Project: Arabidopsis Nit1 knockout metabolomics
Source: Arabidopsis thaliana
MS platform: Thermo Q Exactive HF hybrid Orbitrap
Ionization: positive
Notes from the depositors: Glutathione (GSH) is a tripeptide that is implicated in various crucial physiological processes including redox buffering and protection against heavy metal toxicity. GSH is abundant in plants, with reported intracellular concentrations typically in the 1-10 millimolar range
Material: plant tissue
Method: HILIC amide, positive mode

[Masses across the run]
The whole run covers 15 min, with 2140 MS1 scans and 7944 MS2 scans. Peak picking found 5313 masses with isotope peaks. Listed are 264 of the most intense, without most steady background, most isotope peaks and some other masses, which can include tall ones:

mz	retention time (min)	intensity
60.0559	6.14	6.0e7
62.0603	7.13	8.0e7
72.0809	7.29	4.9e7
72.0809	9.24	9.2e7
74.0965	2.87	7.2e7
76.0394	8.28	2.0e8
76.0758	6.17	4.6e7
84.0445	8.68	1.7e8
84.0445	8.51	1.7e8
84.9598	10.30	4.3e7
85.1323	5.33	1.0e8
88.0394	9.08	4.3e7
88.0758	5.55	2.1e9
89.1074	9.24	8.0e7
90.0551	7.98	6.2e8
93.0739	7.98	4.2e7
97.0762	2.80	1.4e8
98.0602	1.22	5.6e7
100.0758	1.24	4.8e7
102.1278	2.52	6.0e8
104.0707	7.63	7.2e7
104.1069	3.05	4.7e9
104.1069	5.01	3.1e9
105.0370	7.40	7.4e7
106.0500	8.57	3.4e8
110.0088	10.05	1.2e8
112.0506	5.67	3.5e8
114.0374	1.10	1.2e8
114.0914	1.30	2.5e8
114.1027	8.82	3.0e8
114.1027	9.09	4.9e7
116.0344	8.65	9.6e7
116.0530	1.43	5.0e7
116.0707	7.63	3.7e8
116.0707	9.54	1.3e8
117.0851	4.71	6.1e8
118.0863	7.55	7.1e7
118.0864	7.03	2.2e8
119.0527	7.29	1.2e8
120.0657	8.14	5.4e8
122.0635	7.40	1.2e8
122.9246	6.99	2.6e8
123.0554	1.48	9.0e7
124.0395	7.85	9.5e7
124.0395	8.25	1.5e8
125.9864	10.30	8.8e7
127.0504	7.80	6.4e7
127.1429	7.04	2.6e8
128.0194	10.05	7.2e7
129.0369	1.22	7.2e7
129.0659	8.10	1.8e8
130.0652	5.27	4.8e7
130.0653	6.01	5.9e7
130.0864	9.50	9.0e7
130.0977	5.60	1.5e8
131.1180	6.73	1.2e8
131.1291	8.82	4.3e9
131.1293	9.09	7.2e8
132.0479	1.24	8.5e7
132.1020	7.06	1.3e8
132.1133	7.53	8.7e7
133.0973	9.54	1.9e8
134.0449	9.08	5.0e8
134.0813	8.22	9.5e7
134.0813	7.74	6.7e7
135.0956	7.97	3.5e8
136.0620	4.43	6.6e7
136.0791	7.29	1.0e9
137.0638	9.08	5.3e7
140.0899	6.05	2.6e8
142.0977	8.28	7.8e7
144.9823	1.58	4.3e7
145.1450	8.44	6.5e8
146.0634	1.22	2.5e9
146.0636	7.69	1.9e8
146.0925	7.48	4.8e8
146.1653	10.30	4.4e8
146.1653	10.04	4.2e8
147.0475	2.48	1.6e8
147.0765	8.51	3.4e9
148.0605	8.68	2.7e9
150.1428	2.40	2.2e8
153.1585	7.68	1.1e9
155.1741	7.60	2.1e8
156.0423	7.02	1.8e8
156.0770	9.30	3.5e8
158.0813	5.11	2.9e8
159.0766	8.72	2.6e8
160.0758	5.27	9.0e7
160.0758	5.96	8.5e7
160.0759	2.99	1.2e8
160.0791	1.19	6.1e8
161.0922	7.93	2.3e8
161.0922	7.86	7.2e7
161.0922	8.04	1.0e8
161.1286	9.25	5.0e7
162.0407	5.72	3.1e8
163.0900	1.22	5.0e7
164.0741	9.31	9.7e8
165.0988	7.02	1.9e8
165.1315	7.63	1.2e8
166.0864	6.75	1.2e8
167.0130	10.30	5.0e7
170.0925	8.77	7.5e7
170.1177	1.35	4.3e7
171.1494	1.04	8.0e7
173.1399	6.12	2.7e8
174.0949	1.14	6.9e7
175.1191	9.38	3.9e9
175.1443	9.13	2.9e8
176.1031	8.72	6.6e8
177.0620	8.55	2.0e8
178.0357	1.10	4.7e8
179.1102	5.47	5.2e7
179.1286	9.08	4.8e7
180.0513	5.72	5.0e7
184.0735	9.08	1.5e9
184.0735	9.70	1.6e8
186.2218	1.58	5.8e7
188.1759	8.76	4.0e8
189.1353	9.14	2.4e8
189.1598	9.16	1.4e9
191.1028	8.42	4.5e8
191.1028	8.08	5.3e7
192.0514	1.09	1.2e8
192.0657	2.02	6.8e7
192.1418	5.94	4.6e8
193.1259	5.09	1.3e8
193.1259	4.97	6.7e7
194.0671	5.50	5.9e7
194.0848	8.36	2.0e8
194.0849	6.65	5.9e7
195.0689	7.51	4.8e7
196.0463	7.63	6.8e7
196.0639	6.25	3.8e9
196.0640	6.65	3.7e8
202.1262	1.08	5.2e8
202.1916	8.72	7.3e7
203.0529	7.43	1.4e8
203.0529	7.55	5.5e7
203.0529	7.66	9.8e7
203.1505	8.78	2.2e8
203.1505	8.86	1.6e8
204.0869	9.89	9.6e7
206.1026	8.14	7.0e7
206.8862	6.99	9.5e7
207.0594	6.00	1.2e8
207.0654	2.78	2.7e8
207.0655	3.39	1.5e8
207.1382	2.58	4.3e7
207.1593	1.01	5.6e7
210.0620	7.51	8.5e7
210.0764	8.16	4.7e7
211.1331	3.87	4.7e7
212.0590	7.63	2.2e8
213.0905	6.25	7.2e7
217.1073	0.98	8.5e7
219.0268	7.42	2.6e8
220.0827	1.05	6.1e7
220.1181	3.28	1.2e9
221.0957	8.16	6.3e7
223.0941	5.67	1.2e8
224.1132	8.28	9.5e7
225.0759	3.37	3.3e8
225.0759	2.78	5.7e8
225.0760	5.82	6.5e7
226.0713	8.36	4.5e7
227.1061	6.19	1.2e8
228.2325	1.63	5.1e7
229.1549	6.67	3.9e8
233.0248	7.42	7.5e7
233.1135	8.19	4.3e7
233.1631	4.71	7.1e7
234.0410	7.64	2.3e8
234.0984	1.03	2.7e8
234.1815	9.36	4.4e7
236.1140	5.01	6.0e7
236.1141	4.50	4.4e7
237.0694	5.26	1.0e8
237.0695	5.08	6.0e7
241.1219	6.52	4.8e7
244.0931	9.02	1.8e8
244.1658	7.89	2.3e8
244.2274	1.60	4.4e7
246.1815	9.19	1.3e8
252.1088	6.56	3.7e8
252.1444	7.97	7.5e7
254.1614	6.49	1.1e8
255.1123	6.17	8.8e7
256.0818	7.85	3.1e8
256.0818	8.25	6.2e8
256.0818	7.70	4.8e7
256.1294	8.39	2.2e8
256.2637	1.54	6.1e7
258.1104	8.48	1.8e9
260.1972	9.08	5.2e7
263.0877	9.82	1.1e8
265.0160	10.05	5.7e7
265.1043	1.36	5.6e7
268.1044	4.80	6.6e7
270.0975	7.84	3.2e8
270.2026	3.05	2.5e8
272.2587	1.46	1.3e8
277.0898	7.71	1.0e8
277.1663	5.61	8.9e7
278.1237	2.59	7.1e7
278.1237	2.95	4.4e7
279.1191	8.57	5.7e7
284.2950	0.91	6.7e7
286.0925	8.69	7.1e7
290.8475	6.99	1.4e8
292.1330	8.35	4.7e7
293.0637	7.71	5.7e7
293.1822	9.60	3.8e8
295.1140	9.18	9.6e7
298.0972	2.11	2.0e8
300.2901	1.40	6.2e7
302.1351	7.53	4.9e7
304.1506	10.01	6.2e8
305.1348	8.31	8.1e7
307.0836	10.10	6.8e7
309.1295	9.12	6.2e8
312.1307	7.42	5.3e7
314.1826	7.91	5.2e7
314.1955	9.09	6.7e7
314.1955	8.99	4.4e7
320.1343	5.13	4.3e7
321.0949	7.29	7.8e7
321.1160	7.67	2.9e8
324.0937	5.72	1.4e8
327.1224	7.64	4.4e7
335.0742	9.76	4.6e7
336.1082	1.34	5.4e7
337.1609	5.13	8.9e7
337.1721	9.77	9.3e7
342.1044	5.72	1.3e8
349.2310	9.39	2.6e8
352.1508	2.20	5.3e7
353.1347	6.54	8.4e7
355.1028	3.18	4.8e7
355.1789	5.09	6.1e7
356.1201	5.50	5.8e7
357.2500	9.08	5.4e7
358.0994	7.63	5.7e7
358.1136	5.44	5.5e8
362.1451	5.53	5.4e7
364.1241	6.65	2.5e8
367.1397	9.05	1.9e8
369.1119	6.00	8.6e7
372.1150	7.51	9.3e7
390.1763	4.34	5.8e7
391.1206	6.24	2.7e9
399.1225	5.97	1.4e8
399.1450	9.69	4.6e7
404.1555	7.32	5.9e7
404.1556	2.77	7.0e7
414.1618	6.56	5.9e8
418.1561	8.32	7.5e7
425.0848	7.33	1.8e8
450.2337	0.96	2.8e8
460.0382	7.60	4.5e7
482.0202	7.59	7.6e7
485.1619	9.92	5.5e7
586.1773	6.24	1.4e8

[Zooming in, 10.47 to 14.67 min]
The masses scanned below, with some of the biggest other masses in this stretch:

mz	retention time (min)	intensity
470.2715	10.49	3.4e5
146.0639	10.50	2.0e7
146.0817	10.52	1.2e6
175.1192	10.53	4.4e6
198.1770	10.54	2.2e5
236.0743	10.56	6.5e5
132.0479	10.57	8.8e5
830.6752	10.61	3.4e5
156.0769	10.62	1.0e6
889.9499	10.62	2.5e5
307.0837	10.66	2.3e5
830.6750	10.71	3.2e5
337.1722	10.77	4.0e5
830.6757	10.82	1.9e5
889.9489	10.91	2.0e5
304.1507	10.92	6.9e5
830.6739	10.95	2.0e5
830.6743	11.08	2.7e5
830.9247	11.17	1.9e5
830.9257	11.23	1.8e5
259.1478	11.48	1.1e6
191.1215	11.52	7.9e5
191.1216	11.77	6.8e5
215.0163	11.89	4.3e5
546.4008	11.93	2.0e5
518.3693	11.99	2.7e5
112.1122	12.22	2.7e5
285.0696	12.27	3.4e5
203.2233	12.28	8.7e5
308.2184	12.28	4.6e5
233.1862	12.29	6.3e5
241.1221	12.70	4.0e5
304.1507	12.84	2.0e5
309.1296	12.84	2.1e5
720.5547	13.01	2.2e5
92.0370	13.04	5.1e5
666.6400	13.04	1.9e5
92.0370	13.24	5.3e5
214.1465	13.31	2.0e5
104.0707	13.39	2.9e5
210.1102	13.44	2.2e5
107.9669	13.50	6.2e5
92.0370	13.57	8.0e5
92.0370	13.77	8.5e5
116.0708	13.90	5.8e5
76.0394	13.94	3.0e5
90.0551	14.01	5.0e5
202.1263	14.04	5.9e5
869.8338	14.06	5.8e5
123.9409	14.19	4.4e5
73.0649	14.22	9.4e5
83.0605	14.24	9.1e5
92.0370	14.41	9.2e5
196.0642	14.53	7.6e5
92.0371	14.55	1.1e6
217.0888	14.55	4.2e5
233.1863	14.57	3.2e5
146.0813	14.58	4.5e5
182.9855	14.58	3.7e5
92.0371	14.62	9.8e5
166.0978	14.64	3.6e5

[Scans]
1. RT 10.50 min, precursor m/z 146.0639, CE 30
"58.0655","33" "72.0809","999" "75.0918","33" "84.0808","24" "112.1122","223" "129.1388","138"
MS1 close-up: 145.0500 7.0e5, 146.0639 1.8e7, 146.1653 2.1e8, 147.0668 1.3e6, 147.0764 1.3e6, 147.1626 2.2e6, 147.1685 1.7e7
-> Likely formula C6H11NOS ([M+H]+, ion C6H12NOS+).
Annotated peaks: m/z 72.0809 C4H10N+ (C2H2OS lost)
Chance of each structure for C6H11NOS [M+H]+: 0.12 2-propan-2-yl-1,3-thiazolidin-4-one, CC(C)C1NC(=O)CS1; 0.05 6,6-dimethylthiomorpholin-3-one, CC1(C)CNC(=O)CS1; 0.04 2-propyl-1,3-thiazolidin-4-one, CCCC1NC(=O)CS1; 0.79 something else

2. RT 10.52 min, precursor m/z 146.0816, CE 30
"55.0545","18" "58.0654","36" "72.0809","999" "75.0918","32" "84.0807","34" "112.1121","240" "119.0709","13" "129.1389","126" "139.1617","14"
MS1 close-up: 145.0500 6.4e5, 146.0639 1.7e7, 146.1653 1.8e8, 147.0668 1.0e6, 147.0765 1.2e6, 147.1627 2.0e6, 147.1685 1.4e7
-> Likely formula C6H11NO3 ([M+H]+, ion C6H12NO3+). Class: Carboxylic acids and derivatives.
Annotated peaks: m/z 72.0809 C4H10N+ (C2H2O3 lost)

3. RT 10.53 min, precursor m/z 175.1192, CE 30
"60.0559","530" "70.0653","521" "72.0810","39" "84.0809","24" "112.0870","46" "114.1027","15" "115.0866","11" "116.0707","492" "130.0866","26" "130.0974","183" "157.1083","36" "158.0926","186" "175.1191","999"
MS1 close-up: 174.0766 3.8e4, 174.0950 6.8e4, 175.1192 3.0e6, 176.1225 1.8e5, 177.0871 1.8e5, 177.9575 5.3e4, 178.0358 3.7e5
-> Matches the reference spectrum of Arginine. Formula C6H14N4O2, ion [M+H]+, structure NC(CCCN=C(N)N)C(=O)O. Isomers are not excluded.
Annotated peaks: m/z 175.1191 C6H15N4O2+ (precursor); m/z 158.0926 C6H12N3O2+ (NH3 lost); m/z 157.1083 C6H13N4O+ (H2O lost); m/z 130.0974 C5H12N3O+ (CH3NO lost); m/z 116.0707 C5H10NO2+ (piece *CCCC(N)C(=O)O); m/z 115.0866 C5H11N2O+ (CH4N2O lost); m/z 114.1027 C5H12N3+ (CH3NO2 lost); m/z 112.0870 C5H10N3+ (CH5NO2 lost); m/z 72.0810 C4H10N+; m/z 70.0653 C4H8N+

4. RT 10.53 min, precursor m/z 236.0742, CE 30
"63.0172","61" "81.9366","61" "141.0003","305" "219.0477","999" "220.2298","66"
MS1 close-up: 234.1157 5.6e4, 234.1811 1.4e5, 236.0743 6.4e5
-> Composition C12H14NO2S+; not identified further.
Annotated peaks: m/z 219.0477 C12H11O2S+ (NH3 lost); m/z 141.0003 C6H5O2S+ (C6H9N lost)

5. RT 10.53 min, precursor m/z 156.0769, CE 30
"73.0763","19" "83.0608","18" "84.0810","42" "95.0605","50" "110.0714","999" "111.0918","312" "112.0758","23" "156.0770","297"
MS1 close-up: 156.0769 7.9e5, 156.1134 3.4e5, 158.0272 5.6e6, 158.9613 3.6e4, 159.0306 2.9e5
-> Best structure, with high confidence: histidine, NC(Cc1c[nH]cn1)C(=O)O (C6H9N3O2, [M+H]+). Class: Carboxylic acids and derivatives.
Annotated peaks: m/z 156.0770 C6H10N3O2+ (precursor); m/z 110.0714 C5H8N3+ histidine immonium; m/z 95.0605 C5H7N2+ (CH3NO2 lost); m/z 84.0810 C5H10N+ (CN2O2 lost)
Chance of each structure for C6H9N3O2 [M+H]+: 0.91 histidine, NC(Cc1c[nH]cn1)C(=O)O; 0.09 something else

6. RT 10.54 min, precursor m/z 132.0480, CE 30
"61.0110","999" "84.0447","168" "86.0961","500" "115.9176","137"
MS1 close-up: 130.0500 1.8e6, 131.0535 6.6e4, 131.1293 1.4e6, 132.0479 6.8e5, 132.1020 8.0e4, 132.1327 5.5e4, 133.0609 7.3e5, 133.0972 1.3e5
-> Likely formula C5H9NOS ([M+H]+, ion C5H10NOS+).
Annotated peaks: m/z 84.0447 C4H6NO+ (CH4S lost); m/z 61.0110 C2H5S+ (C3H5NO lost)
Chance of each structure for C5H11NO2S [M+H-H2O]+: 0.12 Methionine, CSCCC(N)C(=O)O; 0.88 something else

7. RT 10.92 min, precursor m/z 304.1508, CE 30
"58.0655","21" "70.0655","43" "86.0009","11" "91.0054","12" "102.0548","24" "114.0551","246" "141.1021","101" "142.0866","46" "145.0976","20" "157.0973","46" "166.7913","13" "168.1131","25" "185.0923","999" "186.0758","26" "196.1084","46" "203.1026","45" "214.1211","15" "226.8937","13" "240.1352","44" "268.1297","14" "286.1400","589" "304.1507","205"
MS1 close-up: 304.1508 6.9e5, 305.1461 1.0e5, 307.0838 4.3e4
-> [M+H]+ of C12H21N3O6, probably Nicotianamine, NC(CCNC(CCN1CCC1C(=O)O)C(=O)O)C(=O)O.
Annotated peaks: m/z 304.1507 C12H22N3O6+ (precursor); m/z 286.1400 C12H20N3O5+ (H2O lost); m/z 240.1352 C11H18N3O3+ (CH2O2 + H2O lost); m/z 203.1026 C8H15N2O4+; m/z 196.1084 C9H14N3O2+; m/z 185.0923 C8H13N2O3+; m/z 157.0973 C7H13N2O2+; m/z 142.0866 C7H12NO2+; m/z 141.1021 C7H13N2O+; m/z 114.0551 C5H8NO2+ (piece *CN1CCC1C(=O)O); m/z 70.0655 C4H8N+
Chance of each structure for C12H21N3O6 [M+H]+: 0.76 Nicotianamine, NC(CCNC(CCN1CCC1C(=O)O)C(=O)O)C(=O)O; 0.24 something else

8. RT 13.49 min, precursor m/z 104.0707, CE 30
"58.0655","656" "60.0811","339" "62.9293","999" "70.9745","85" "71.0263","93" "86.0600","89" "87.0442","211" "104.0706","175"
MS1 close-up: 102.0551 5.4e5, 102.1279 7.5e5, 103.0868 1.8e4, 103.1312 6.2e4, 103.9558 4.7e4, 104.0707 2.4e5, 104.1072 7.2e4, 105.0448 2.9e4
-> Likely formula C4H9NO2 ([M+H]+, ion C4H10NO2+).
Annotated peaks: m/z 104.0706 C4H10NO2+ (precursor); m/z 87.0442 C4H7O2+ (NH3 lost); m/z 86.0600 C4H8NO+ (H2O lost); m/z 60.0811 C3H10N+ (CO2 lost); m/z 58.0655 C3H8N+ (CH2O2 lost)

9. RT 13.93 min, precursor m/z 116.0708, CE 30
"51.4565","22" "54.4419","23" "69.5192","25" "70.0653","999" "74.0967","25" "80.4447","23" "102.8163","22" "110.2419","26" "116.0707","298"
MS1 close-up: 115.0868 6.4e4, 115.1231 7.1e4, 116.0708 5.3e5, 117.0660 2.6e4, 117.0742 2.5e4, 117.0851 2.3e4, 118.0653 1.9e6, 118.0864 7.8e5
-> Composition C5H10NO2+; not identified further. Possibly formed in the source.
Annotated peaks: m/z 116.0707 C5H10NO2+ (precursor); m/z 70.0653 C4H8N+ (CH2O2 lost)

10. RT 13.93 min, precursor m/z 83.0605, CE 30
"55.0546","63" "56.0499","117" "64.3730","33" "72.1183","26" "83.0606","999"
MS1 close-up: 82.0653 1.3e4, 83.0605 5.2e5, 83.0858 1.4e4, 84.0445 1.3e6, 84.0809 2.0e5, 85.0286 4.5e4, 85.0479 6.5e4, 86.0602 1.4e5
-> Likely formula C4H6N2 ([M+H]+, ion C4H7N2+).

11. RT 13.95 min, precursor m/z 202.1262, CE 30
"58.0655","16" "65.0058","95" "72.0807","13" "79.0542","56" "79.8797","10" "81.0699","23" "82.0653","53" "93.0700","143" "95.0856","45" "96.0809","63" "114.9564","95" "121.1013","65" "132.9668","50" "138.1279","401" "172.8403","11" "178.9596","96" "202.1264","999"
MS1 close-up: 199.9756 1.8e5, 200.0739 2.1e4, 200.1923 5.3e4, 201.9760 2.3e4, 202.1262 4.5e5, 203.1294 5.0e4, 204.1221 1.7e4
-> [M+H]+ of C10H19NOS, probably 9-methanesulfinylnonanenitrile, C[S+]([O-])CCCCCCCCC#N.
Annotated peaks: m/z 202.1264 C10H20NOS+ (precursor); m/z 138.1279 C9H16N+ (piece *CCCCCCCCC#N); m/z 121.1013 C9H13+; m/z 96.0809 C6H10N+ (piece *CCCCCC#N); m/z 95.0856 C7H11+; m/z 93.0700 C7H9+; m/z 82.0653 C5H8N+ (piece *CCCCC#N); m/z 81.0699 C6H9+; m/z 79.0542 C6H7+; m/z 65.0058 CH5OS+
Chance of each structure for C10H19NOS [M+H]+: 0.78 9-methanesulfinylnonanenitrile, C[S+]([O-])CCCCCCCCC#N; 0.22 something else

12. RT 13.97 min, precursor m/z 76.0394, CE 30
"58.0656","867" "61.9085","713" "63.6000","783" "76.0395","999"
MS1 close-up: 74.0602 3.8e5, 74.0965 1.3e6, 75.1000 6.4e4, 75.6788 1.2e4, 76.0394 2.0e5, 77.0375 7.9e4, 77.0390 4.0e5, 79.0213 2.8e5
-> Composition C2H6NO2+; not identified further. A better scan would help confirm this. Some main peaks are unassigned, so the spectrum may be mixed.

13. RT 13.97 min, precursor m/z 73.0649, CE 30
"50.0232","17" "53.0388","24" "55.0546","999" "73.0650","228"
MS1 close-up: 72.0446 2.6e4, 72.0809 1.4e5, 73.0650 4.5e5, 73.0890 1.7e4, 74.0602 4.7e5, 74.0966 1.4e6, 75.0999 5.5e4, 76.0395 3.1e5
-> Composition C4H9O+; not identified further.
Annotated peaks: m/z 73.0650 C4H9O+ (precursor); m/z 55.0546 C4H7+ (H2O lost)
Chance of each structure for C4H8O [M+H]+: 0.14 2-methylpropanal, CC(C)C=O; 0.07 Butanone, CCC(C)=O; 0.04 Butanal, CCCC=O; 0.75 something else

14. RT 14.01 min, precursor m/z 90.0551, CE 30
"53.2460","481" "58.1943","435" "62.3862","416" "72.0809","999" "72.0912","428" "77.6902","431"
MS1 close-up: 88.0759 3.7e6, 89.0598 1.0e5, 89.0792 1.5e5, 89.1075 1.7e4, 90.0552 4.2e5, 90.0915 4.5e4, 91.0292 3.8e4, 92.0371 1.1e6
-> Composition C3H8NO2+; not identified further. A better scan would help confirm this. Some main peaks are unassigned, so the spectrum may be mixed.

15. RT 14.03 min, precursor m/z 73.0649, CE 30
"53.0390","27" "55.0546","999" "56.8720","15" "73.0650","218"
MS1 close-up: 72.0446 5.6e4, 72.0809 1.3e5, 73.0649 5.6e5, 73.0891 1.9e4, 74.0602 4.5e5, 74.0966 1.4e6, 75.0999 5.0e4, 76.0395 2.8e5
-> Likely formula C4H8O ([M+H]+, ion C4H9O+).
Annotated peaks: m/z 73.0650 C4H9O+ (precursor); m/z 55.0546 C4H7+ (H2O lost)
Chance of each structure for C4H8O [M+H]+: 0.47 Butanone, CCC(C)=O; 0.11 2-methylpropanal, CC(C)C=O; 0.42 something else

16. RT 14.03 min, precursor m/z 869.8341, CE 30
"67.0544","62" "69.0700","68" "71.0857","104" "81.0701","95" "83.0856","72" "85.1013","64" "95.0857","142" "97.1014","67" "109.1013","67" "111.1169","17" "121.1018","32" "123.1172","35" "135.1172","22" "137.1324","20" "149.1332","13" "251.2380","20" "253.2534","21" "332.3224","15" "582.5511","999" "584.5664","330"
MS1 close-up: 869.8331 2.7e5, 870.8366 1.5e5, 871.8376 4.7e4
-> Fragments with one fitting formula: 109.1013 C8H13+, 97.1014 C7H13+, 95.0857 C7H11+, 85.1013 C6H13+, 83.0856 C6H11+, 81.0701 C6H9+, 71.0857 C5H11+, 69.0700 C5H9+, 67.0544 C5H7+. No formula scored well. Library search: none.

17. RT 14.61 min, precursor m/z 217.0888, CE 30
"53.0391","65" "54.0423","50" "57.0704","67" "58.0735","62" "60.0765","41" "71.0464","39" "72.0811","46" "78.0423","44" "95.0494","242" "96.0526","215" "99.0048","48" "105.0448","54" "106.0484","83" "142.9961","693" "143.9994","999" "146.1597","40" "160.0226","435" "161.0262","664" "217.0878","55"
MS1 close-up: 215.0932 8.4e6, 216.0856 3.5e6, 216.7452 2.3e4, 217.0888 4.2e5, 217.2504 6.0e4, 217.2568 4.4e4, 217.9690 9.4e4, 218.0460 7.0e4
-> Reads as magnesium adduct ion (MgC4H16N3O4Na+).

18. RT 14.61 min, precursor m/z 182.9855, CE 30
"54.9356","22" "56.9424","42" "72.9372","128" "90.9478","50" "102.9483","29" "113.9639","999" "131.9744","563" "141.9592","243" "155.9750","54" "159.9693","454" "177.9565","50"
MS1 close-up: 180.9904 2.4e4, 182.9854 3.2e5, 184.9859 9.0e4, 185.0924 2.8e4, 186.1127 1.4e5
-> Reads as inorganic or metal-containing ion.

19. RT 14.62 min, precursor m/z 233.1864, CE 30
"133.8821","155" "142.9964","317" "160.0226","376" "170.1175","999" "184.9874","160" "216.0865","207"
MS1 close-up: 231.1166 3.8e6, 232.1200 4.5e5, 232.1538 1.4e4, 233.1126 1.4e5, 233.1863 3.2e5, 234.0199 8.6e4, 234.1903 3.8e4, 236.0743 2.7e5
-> Tentative composition C11H25N2O3+. Some main peaks are unassigned, so the spectrum may be mixed.

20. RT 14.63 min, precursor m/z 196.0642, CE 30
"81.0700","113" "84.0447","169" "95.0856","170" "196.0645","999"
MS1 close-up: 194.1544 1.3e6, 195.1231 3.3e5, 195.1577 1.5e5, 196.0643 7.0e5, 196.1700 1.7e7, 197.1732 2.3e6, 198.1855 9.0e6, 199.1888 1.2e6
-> Tentative composition C6H14NO4S+. A better scan would help confirm this. The spectrum may be mixed.
Annotated peaks: m/z 196.0645 C6H14NO4S+ (precursor); m/z 84.0447 C4H6NO+; m/z 81.0700 C6H9+

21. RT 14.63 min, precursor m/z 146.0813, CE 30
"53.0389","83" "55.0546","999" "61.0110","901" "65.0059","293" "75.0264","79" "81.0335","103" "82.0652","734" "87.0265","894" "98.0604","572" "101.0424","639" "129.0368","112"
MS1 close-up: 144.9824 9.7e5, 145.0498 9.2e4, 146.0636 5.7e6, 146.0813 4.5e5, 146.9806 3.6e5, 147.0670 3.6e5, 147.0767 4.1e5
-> Tentatively N-Isobutyrylglycine, CC(C)C(=O)NCC(=O)O or a related isomer (C6H11NO3, [M+H]+). The spectrum may be mixed.

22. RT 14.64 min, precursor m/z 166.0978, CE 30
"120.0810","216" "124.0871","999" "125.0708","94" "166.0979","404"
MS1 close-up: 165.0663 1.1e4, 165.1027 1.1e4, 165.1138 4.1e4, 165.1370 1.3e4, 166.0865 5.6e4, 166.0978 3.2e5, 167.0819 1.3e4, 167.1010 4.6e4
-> Likely formula C8H11N3O ([M+H]+, ion C8H12N3O+).
Annotated peaks: m/z 166.0979 C8H12N3O+ (precursor); m/z 125.0708 C6H9N2O+ (C2H3N lost); m/z 124.0871 C6H10N3+ (C2H2O lost)

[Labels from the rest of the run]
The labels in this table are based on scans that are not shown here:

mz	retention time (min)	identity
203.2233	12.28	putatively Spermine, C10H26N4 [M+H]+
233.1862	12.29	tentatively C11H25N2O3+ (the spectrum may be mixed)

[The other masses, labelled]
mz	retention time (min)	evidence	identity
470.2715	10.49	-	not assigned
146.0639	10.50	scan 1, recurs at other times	probably C6H11NOS [M+H]+ (perhaps background, or a peak's tail)
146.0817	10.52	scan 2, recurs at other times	probably C6H11NO3 [M+H]+ (perhaps background, or a peak's tail)
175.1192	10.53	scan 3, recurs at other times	putatively Arginine, C6H14N4O2 [M+H]+ (perhaps background, or a peak's tail)
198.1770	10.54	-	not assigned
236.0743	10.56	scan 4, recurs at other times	C12H14NO2S+ (perhaps background, or a peak's tail)
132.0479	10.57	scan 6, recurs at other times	probably C5H9NOS [M+H]+ (perhaps background, or a peak's tail)
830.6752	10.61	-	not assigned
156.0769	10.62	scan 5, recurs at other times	histidine, C6H9N3O2 [M+H]+ (perhaps background, or a peak's tail)
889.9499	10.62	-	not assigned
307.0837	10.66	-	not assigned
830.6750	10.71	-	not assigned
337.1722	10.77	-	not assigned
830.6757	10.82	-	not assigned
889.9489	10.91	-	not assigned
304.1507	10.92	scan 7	likely Nicotianamine, C12H21N3O6 [M+H]+
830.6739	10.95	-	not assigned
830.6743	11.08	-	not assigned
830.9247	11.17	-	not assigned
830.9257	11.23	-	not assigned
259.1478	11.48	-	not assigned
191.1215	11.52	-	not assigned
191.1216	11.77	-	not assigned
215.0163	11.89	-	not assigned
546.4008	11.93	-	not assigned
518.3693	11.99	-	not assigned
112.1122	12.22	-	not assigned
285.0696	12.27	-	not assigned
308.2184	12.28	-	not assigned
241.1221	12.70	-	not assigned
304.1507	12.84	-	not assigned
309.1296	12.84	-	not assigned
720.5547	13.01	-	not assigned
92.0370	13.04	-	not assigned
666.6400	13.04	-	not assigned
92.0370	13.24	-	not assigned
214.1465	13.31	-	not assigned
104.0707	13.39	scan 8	probably C4H9NO2 [M+H]+
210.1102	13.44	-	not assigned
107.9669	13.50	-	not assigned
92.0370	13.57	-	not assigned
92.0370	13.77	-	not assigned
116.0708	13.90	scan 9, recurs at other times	C5H10NO2+ (perhaps background, or a peak's tail)
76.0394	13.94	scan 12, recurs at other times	probably C2H6NO2+ (the spectrum may be mixed) (perhaps background, or a peak's tail)
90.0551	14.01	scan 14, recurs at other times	probably C3H8NO2+ (the spectrum may be mixed) (perhaps background, or a peak's tail)
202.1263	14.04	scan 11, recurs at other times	likely 9-methanesulfinylnonanenitrile, C10H19NOS [M+H]+ (perhaps background, or a peak's tail)
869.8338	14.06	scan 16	not assigned
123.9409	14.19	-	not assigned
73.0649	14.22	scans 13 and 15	probably C4H8O [M+H]+
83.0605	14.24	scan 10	probably C4H6N2 [M+H]+
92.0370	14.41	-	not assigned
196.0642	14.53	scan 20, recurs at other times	tentatively C6H14NO4S+ (the spectrum may be mixed) (perhaps background, or a peak's tail)
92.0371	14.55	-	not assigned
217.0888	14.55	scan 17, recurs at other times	probably a magnesium adduct ion (perhaps background, or a peak's tail)
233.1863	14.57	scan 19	tentatively C11H25N2O3+ (the spectrum may be mixed)
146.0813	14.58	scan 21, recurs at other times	tentatively N-Isobutyrylglycine or an isomer, C6H11NO3 [M+H]+ (the spectrum may be mixed) (perhaps background, or a peak's tail)
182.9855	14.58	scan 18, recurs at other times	probably an inorganic or metal-containing ion (perhaps background, or a peak's tail)
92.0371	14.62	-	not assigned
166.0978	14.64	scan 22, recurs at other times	probably C8H11N3O [M+H]+ (perhaps background, or a peak's tail)